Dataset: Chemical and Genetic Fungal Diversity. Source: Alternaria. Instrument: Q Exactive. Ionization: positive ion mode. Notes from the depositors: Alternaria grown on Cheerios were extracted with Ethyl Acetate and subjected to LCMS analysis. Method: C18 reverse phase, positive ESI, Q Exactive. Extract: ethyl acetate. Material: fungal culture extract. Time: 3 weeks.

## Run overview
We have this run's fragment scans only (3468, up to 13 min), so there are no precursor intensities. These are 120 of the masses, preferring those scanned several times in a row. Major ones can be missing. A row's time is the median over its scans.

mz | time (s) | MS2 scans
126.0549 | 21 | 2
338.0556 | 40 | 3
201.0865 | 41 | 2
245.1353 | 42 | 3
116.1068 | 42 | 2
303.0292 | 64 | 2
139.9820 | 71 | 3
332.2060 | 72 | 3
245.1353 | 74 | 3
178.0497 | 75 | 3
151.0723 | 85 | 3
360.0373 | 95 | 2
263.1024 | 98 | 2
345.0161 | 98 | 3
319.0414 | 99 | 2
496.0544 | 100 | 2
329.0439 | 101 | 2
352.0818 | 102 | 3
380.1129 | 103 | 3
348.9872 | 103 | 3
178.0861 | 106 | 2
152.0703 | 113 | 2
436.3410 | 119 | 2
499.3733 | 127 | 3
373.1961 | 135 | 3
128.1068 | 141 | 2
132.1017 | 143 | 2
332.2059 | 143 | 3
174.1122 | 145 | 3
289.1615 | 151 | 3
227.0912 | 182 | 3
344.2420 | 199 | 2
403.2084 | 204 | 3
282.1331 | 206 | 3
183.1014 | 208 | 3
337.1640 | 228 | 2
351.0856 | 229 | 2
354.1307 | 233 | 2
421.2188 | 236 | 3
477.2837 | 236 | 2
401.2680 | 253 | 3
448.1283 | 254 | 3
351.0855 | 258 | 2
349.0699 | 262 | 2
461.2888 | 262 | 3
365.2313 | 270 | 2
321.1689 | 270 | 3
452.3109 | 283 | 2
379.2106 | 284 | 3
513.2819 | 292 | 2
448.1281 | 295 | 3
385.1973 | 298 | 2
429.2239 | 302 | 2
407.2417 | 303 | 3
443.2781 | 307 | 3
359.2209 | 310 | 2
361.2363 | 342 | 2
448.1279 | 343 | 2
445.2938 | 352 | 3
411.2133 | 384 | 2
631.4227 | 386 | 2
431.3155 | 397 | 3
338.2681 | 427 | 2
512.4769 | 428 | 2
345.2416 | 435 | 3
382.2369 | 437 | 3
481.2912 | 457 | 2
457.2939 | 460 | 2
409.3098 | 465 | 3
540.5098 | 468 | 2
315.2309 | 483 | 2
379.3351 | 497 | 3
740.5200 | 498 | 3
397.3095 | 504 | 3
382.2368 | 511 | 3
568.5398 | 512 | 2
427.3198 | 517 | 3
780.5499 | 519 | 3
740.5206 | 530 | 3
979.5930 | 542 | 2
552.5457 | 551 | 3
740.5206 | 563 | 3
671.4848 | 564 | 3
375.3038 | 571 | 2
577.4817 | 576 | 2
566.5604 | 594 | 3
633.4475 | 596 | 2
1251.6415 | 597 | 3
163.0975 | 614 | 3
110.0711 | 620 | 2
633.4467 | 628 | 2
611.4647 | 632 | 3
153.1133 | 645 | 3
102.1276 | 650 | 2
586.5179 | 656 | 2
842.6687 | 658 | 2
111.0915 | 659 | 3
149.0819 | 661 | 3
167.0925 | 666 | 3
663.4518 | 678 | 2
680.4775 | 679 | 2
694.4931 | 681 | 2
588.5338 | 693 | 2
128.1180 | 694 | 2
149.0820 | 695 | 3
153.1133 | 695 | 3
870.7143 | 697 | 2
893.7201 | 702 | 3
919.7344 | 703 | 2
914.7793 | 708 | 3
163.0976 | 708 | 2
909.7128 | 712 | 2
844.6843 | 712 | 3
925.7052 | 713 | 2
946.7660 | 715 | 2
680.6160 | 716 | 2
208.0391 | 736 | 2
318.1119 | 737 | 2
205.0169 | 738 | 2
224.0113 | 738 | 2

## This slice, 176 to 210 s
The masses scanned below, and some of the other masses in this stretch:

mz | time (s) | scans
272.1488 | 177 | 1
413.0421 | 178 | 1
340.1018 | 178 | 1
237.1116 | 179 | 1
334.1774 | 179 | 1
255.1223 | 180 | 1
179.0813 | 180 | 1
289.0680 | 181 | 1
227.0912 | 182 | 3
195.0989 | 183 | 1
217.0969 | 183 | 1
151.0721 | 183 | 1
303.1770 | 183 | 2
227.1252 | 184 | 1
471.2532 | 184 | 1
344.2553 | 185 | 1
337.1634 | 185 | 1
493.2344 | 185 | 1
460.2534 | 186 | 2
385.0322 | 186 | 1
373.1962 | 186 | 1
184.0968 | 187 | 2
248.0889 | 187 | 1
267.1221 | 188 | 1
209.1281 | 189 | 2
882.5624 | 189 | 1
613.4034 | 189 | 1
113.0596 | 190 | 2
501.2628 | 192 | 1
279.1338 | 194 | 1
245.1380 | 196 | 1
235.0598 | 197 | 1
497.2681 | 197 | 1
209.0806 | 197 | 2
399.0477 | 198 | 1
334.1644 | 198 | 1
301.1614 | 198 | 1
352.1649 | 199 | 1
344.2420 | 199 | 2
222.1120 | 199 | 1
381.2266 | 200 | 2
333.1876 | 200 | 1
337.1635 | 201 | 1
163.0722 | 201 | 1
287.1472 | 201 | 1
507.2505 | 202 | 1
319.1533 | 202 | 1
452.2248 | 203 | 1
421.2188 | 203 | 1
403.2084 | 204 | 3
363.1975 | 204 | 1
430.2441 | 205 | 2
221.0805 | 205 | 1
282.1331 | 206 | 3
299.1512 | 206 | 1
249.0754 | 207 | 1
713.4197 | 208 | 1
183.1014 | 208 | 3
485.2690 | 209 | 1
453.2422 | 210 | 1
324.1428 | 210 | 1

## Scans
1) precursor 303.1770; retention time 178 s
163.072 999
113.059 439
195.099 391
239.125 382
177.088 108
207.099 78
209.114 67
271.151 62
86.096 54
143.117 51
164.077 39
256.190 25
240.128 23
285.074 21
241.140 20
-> Ion formula probably C11H23N6O4+.
Fragment ions: m/z 86.096 C5H12N+; m/z 113.059 C6H9O2+; m/z 143.117 C7H15N2O+; m/z 163.072 C6H7N6+; m/z 207.099 C8H11N6O+; m/z 209.114 C8H13N6O+; m/z 239.125 C9H15N6O2+; m/z 271.151 C10H19N6O3+

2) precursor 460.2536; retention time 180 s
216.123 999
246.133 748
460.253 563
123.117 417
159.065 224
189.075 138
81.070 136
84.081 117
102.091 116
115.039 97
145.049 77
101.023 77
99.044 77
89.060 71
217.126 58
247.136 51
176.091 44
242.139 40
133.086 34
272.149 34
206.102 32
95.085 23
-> Ion C22H38NO9+, likely [M+H]+ of C22H37NO9; structure open.
Fragment ions: m/z 81.070 C6H9+; m/z 84.081 C5H10N+; m/z 89.060 C4H9O2+; m/z 99.044 C5H7O2+; m/z 101.023 C4H5O3+; m/z 102.091 C5H12NO+; m/z 115.039 C5H7O3+; m/z 123.117 C9H15+; m/z 145.049 C6H9O4+; m/z 159.065 C7H11O4+; m/z 176.091 C7H14NO4+; m/z 189.075 C8H13O5+; m/z 216.123 C10H18NO4+; m/z 246.133 C11H20NO5+; m/z 460.253 C22H38NO9+ precursor
Chance of each structure for C22H37NO9 [M+H]+: 0.20 COC(=O)CCC(=O)OC1CC(C)(C)N(CCOC(=O)CCC(=O)OCCO)C(C)(C)C1 (in silico); 0.80 something else

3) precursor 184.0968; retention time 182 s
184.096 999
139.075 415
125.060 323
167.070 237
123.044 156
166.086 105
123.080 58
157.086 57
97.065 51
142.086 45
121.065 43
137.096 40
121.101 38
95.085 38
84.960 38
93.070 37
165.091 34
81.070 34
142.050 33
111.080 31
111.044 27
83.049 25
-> Ion C9H14NO3+, likely [M+H]+ of C9H13NO3; structure open.
Fragment ions: m/z 81.070 C6H9+; m/z 83.049 C5H7O+; m/z 93.070 C7H9+; m/z 95.085 C7H11+; m/z 97.065 C6H9O+; m/z 111.044 C6H7O2+; m/z 111.080 C7H11O+; m/z 121.065 C8H9O+; m/z 123.044 C7H7O2+; m/z 123.080 C8H11O+; m/z 125.060 C7H9O2+; m/z 139.075 C8H11O2+; m/z 142.050 C6H8NO3+; m/z 142.086 C7H12NO2+; m/z 157.086 C8H13O3+; m/z 166.086 C9H12NO2+; m/z 167.070 C9H11O3+; m/z 184.096 C9H14NO3+ precursor
Chance of each structure for C9H13NO3 [M+H]+: 0.20 3-Aipta, CC(=O)C1=C(O)C(C(C)C)NC1=O; 0.80 something else

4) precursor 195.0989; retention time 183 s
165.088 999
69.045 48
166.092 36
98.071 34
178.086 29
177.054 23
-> Ion formula probably C7H11N6O+. May be an in-source fragment.
Fragment ions: m/z 69.045 C3H5N2+; m/z 165.088 C6H9N6+

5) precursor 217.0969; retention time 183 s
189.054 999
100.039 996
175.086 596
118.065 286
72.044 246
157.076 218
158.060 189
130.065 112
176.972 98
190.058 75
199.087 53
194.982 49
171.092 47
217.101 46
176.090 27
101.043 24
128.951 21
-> The ion is C12H13N2O2+.
Fragment ions: m/z 72.044 C3H6NO+; m/z 100.039 C4H6NO2+; m/z 118.065 C8H8N+; m/z 130.065 C9H8N+; m/z 157.076 C10H9N2+; m/z 158.060 C10H8NO+; m/z 171.092 C11H11N2+; m/z 175.086 C10H11N2O+; m/z 199.087 C12H11N2O+

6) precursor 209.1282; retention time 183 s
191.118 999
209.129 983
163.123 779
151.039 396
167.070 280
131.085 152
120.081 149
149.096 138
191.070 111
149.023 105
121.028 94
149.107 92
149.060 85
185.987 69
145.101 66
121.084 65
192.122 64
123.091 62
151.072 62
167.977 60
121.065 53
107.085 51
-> The ion is C11H17N2O2+.
Fragment ions: m/z 107.085 C8H11+; m/z 120.081 C8H10N+; m/z 121.028 C7H5O2+; m/z 121.065 C8H9O+; m/z 123.091 C7H11N2+; m/z 131.085 C10H11+; m/z 149.060 C9H9O2+; m/z 149.096 C10H13O+; m/z 149.107 C9H13N2+; m/z 163.123 C10H15N2+; m/z 191.118 C11H15N2O+; m/z 209.129 C11H17N2O2+ precursor

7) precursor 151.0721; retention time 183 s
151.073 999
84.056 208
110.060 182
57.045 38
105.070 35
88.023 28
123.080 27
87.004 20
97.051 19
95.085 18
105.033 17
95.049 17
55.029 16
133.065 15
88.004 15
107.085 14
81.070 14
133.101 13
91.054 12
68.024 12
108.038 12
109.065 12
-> Fragments with one fitting formula: 110.060 C6H8NO+, 109.065 C7H9O+, 97.051 C3H5N4+, 95.085 C7H11+, 95.049 C6H7O+, 84.056 C3H6N3+, 81.070 C6H9+, 68.024 C2H2N3+, 57.045 C2H5N2+.

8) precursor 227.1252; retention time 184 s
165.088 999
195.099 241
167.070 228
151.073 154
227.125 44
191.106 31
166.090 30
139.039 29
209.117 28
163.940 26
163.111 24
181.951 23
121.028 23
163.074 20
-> Ion formula probably C10H20NaO4+. This ion alone may not settle the call.
Fragment ions: m/z 151.073 C7H12NaO2+; m/z 165.088 C8H14NaO2+; m/z 195.099 C9H16NaO3+; m/z 227.125 C10H20NaO4+ precursor

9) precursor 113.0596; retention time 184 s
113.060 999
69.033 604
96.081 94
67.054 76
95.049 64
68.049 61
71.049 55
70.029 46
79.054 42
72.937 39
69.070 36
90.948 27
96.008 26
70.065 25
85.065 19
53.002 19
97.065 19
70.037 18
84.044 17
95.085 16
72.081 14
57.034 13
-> The ion is C6H9O2+.
Fragment ions: m/z 67.054 C5H7+; m/z 69.033 C4H5O+; m/z 69.070 C5H9+; m/z 71.049 C4H7O+; m/z 95.049 C6H7O+; m/z 113.060 C6H9O2+ precursor
Chance of each structure for C6H10O3 [M+H-H2O]+: 0.14 (Hydroxyethyl)methacrylate, C=C(C)C(=O)OCCO; 0.86 something else

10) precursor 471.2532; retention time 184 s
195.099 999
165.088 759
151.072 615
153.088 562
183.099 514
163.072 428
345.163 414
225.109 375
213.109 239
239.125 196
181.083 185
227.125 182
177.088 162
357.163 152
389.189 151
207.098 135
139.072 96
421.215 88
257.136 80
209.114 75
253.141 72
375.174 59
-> No annotation.

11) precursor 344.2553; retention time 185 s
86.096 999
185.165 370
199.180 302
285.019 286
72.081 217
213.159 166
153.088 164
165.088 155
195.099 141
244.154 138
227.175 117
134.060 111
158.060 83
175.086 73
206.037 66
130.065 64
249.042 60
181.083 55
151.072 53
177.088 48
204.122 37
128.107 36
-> Ion formula probably C17H34N3O4+. A better scan would help confirm this.
Fragment ions: m/z 72.081 C4H10N+; m/z 86.096 C5H12N+; m/z 130.065 C9H8N+; m/z 134.060 C8H8NO+; m/z 158.060 C10H8NO+; m/z 175.086 C10H11N2O+; m/z 185.165 C10H21N2O+; m/z 199.180 C11H23N2O+; m/z 213.159 C11H21N2O2+; m/z 227.175 C12H23N2O2+; m/z 244.154 C12H22NO4+

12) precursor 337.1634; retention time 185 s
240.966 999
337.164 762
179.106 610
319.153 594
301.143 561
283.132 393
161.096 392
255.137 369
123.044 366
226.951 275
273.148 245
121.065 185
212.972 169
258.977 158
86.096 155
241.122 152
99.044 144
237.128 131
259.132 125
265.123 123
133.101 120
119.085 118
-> Neutral losses: H2O to 319.153, 2 H2O to 301.143, 3 H2O to 283.132, CH2O2 + H2O to 273.148. Fragments with one fitting formula: 133.101 C10H13+, 123.044 C7H7O2+, 121.065 C8H9O+, 119.085 C9H11+, 99.044 C5H7O2+, 86.096 C5H12N+. Often a marker: 86.096 (leucine or isoleucine immonium); isomers are possible.

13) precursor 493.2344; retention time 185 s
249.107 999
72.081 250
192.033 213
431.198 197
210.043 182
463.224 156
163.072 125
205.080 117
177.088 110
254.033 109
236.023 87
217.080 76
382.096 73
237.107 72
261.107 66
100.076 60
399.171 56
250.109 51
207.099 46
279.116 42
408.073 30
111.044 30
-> Neutral losses: CH2O to 463.224. Fragments with one fitting formula: 100.076 C5H10NO+, 72.081 C4H10N+.

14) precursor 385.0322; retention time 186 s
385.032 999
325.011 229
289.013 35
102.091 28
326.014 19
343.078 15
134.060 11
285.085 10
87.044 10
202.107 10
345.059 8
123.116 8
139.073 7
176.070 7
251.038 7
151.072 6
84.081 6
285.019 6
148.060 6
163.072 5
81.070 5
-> Ion formula probably C14H16Cl2N2NaO5+. This ion alone may not settle the call.
Fragment ions: m/z 87.044 C4H7O2+; m/z 102.091 C5H12NO+; m/z 134.060 C8H8NO+; m/z 202.107 C9H16NO4+; m/z 285.085 C13H14N2NaO4+; m/z 289.013 C11H11Cl2N2O3+; m/z 325.011 C12H12Cl2N2NaO3+; m/z 385.032 C14H16Cl2N2NaO5+ precursor

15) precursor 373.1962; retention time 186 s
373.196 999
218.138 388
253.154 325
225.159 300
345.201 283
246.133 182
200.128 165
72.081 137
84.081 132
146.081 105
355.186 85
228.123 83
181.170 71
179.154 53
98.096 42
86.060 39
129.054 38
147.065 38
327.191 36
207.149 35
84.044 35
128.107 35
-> Ion C17H29N2O7+, likely [M+H]+ of C17H28N2O7; structure open.
Fragment ions: m/z 72.081 C4H10N+; m/z 84.044 C4H6NO+; m/z 84.081 C5H10N+; m/z 86.060 C4H8NO+; m/z 98.096 C6H12N+; m/z 128.107 C7H14NO+; m/z 129.054 C6H9O3+; m/z 146.081 C6H12NO3+; m/z 147.065 C6H11O4+; m/z 179.154 C11H19N2+; m/z 181.170 C11H21N2+; m/z 200.128 C10H18NO3+; m/z 207.149 C12H19N2O+; m/z 218.138 C10H20NO4+; m/z 225.159 C12H21N2O2+; m/z 228.123 C11H18NO4+; m/z 246.133 C11H20NO5+; m/z 253.154 C13H21N2O3+; m/z 327.191 C16H27N2O5+; m/z 345.201 C16H29N2O6+; m/z 355.186 C17H27N2O6+; m/z 373.196 C17H29N2O7+ precursor

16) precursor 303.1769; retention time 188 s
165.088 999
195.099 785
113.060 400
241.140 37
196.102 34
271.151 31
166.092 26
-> The ion is C11H23N6O4+.
Fragment ions: m/z 113.060 C6H9O2+; m/z 165.088 C6H9N6+

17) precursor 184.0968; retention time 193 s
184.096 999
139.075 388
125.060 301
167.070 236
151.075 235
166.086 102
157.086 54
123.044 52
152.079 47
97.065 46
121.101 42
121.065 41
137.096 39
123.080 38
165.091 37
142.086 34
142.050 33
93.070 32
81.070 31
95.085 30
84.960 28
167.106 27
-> The ion is C9H14NO3+.
Fragment ions: m/z 81.070 C6H9+; m/z 93.070 C7H9+; m/z 95.085 C7H11+; m/z 97.065 C6H9O+; m/z 121.065 C8H9O+; m/z 123.044 C7H7O2+; m/z 123.080 C8H11O+; m/z 125.060 C7H9O2+; m/z 139.075 C8H11O2+; m/z 142.050 C6H8NO3+; m/z 142.086 C7H12NO2+; m/z 157.086 C8H13O3+; m/z 166.086 C9H12NO2+; m/z 167.070 C9H11O3+; m/z 184.096 C9H14NO3+ precursor

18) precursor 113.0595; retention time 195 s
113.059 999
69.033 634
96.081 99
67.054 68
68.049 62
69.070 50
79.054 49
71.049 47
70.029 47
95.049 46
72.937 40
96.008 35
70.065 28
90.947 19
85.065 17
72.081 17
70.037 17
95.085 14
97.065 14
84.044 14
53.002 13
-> The ion is C6H9O2+.
Fragment ions: m/z 67.054 C5H7+; m/z 69.033 C4H5O+; m/z 69.070 C5H9+; m/z 71.049 C4H7O+; m/z 95.049 C6H7O+; m/z 113.059 C6H9O2+ precursor
Chance of each structure for C6H10O3 [M+H-H2O]+: 0.39 (Hydroxyethyl)methacrylate, C=C(C)C(=O)OCCO; 0.61 something else

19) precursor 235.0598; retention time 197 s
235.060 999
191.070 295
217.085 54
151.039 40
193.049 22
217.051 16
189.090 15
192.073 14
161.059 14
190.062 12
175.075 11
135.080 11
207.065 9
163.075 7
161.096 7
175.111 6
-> Ion C12H11O5+, likely [M+H]+ of C12H10O5; structure open.
Fragment ions: m/z 151.039 C8H7O3+; m/z 161.059 C10H9O2+; m/z 191.070 C11H11O3+; m/z 193.049 C10H9O4+; m/z 235.060 C12H11O5+ precursor
Chance of each structure for C12H10O5 [M+H]+: 0.24 COc1ccc2c(CC(=O)O)cc(=O)oc2c1; 0.04 Cc1cc(O)cc2oc(CC(=O)O)cc(=O)c12 (in silico); 0.03 2-(7-hydroxy-8-methyl-2-oxochromen-4-yl)acetic acid, Cc1c(O)ccc2c(CC(=O)O)cc(=O)oc12; 0.69 something else

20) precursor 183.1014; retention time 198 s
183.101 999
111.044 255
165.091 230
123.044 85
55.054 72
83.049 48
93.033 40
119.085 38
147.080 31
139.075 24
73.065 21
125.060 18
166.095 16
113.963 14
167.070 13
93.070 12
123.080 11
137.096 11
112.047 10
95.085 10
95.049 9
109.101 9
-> Ion C10H15O3+, likely [M+H]+ of C10H14O3; structure open.
Fragment ions: m/z 55.054 C4H7+; m/z 73.065 C4H9O+; m/z 83.049 C5H7O+; m/z 93.033 C6H5O+; m/z 93.070 C7H9+; m/z 111.044 C6H7O2+; m/z 119.085 C9H11+; m/z 123.044 C7H7O2+; m/z 123.080 C8H11O+; m/z 125.060 C7H9O2+; m/z 137.096 C9H13O+; m/z 139.075 C8H11O2+; m/z 147.080 C10H11O+; m/z 165.091 C10H13O2+; m/z 167.070 C9H11O3+; m/z 183.101 C10H15O3+ precursor

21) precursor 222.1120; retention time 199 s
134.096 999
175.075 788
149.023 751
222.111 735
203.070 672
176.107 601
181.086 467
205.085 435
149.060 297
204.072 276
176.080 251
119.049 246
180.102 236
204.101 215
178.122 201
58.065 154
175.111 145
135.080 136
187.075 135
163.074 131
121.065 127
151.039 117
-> The ion is C12H16NO3+.
Fragment ions: m/z 58.065 C3H8N+; m/z 119.049 C8H7O+; m/z 121.065 C8H9O+; m/z 134.096 C9H12N+; m/z 135.080 C9H11O+; m/z 149.023 C8H5O3+; m/z 149.060 C9H9O2+; m/z 151.039 C8H7O3+; m/z 163.074 C10H11O2+; m/z 175.075 C11H11O2+; m/z 176.107 C11H14NO+; m/z 178.122 C11H16NO+; m/z 180.102 C10H14NO2+; m/z 181.086 C10H13O3+; m/z 187.075 C12H11O2+; m/z 204.101 C12H14NO2+; m/z 205.085 C12H13O3+; m/z 222.111 C12H16NO3+ precursor

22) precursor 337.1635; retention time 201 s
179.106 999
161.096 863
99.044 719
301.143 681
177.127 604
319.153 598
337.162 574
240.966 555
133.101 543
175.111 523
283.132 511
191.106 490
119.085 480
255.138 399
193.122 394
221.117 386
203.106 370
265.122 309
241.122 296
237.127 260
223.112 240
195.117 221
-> Level 4: C18H24O6 | [M+H]+.
Fragment ions: m/z 99.044 C5H7O2+; m/z 119.085 C9H11+; m/z 133.101 C10H13+; m/z 161.096 C11H13O+; m/z 175.111 C12H15O+; m/z 177.127 C12H17O+; m/z 179.106 C11H15O2+; m/z 191.106 C12H15O2+; m/z 193.122 C12H17O2+; m/z 195.117 C15H15+; m/z 203.106 C13H15O2+; m/z 221.117 C13H17O3+; m/z 223.112 C16H15O+; m/z 237.127 C17H17O+; m/z 241.122 C16H17O2+; m/z 255.138 C17H19O2+; m/z 265.122 C18H17O2+; m/z 283.132 C18H19O3+; m/z 301.143 C18H21O4+; m/z 319.153 C18H23O5+; m/z 337.162 C18H25O6+ precursor

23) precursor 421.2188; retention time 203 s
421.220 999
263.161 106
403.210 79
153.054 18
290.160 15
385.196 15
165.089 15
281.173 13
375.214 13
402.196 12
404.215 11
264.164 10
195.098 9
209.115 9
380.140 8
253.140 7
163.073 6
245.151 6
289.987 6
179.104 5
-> Ion C21H34NaO7+, likely [M+Na]+ of C21H34O7; structure open.
Fragment ions: m/z 153.054 C8H9O3+; m/z 163.073 C8H12NaO2+; m/z 165.089 C8H14NaO2+; m/z 179.104 C9H16NaO2+; m/z 195.098 C9H16NaO3+; m/z 209.115 C10H18NaO3+; m/z 245.151 C14H22NaO2+; m/z 253.140 C12H22NaO4+; m/z 263.161 C14H24NaO3+; m/z 281.173 C14H26NaO4+; m/z 375.214 C20H32NaO5+; m/z 421.220 C21H34NaO7+ precursor

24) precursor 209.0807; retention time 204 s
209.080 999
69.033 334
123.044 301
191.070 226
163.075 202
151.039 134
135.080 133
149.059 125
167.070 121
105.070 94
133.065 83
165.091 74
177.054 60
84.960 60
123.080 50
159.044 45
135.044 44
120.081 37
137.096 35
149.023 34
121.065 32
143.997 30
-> The ion is best explained as C11H13O4+.
Fragment ions: m/z 69.033 C4H5O+; m/z 105.070 C8H9+; m/z 121.065 C8H9O+; m/z 123.044 C7H7O2+; m/z 123.080 C8H11O+; m/z 133.065 C9H9O+; m/z 135.044 C8H7O2+; m/z 135.080 C9H11O+; m/z 137.096 C9H13O+; m/z 149.023 C8H5O3+; m/z 149.059 C9H9O2+; m/z 151.039 C8H7O3+; m/z 159.044 C10H7O2+; m/z 163.075 C10H11O2+; m/z 165.091 C10H13O2+; m/z 167.070 C9H11O3+; m/z 177.054 C10H9O3+; m/z 191.070 C11H11O3+; m/z 209.080 C11H13O4+ precursor

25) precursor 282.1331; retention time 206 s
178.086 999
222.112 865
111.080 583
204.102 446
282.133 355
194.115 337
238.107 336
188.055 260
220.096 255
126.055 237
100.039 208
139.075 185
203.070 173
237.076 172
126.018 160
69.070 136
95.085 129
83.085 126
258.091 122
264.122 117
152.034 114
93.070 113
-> Ion C14H20NO5+, likely [M+H]+ of C14H19NO5; structure open.
Fragment ions: m/z 69.070 C5H9+; m/z 83.085 C6H11+; m/z 93.070 C7H9+; m/z 95.085 C7H11+; m/z 100.039 C4H6NO2+; m/z 111.080 C7H11O+; m/z 126.018 C5H4NO3+; m/z 126.055 C6H8NO2+; m/z 139.075 C8H11O2+; m/z 152.034 C7H6NO3+; m/z 178.086 C10H12NO2+; m/z 188.055 C7H10NO5+; m/z 203.070 C12H11O3+; m/z 204.102 C12H14NO2+; m/z 220.096 C12H14NO3+; m/z 222.112 C12H16NO3+; m/z 237.076 C12H13O5+; m/z 238.107 C12H16NO4+; m/z 264.122 C14H18NO4+; m/z 282.133 C14H20NO5+ precursor

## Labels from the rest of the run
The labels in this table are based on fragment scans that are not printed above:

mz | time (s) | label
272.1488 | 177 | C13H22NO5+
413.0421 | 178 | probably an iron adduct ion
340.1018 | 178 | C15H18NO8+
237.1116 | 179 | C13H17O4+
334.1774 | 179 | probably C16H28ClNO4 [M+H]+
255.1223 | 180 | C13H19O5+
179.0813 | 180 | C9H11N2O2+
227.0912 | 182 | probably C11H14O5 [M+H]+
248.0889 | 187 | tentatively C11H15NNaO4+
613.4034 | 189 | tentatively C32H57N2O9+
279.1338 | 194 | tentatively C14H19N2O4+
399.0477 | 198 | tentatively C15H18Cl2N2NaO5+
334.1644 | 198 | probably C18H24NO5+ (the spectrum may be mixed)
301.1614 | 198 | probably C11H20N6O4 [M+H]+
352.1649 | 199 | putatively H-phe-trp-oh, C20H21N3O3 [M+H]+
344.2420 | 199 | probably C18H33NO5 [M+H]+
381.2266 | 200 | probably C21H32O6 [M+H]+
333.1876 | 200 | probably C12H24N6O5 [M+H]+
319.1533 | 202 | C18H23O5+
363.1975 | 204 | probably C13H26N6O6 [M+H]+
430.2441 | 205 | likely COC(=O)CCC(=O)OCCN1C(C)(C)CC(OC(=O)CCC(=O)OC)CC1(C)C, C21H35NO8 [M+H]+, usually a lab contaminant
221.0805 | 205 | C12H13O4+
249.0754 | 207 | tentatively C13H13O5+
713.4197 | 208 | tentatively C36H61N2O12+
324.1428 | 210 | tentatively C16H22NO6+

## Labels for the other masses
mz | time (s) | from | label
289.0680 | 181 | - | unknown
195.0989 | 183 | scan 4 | tentatively C7H11N6O+
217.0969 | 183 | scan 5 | C12H13N2O2+
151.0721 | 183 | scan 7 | unknown
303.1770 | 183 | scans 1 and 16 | tentatively C11H23N6O4+
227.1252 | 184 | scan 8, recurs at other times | tentatively C10H20NaO4+ (perhaps background, or a peak's tail)
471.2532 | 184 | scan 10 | unknown
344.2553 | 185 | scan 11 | tentatively C17H34N3O4+
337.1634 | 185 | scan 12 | unknown
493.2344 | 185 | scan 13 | unknown
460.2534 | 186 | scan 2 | probably C22H37NO9 [M+H]+
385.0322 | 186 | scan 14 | tentatively C14H16Cl2N2NaO5+
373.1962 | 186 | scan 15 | probably C17H28N2O7 [M+H]+
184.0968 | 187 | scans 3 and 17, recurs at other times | probably C9H13NO3 [M+H]+ (perhaps background, or a peak's tail)
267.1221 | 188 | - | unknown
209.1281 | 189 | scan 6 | C11H17N2O2+
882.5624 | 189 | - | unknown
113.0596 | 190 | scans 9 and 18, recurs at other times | C6H9O2+ (perhaps background, or a peak's tail)
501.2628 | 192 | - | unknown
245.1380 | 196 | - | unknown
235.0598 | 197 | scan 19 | probably C12H10O5 [M+H]+
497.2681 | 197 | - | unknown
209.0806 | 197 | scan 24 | C11H13O4+
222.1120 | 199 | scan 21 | C12H16NO3+
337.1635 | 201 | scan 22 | probably C18H24O6 [M+H]+
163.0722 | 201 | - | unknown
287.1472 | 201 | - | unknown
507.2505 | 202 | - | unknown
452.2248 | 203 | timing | probably [M+Na]+ of the molecule that gives 430.2441 (C21H35NO8), usually a lab contaminant
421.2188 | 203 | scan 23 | probably C21H34O7 [M+Na]+
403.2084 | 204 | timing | probably [M+Na]+ of the molecule that gives 381.2266 (C21H32O6)
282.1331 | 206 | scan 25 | probably C14H19NO5 [M+H]+
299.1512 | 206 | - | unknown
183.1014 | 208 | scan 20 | probably C10H14O3 [M+H]+
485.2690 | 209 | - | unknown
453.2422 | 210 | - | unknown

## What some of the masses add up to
- At 200 s, 2 masses probably come from one molecule, C21H32O6: 381.2266 [M+H]+ and 403.2084 [M+Na]+.
- At 205 s, 2 masses probably come from one molecule, likely COC(=O)CCC(=O)OCCN1C(C)(C)CC(OC(=O)CCC(=O)OC)CC1(C)C (C21H35NO8), usually a lab contaminant: 430.2441 [M+H]+ and 452.2248 [M+Na]+.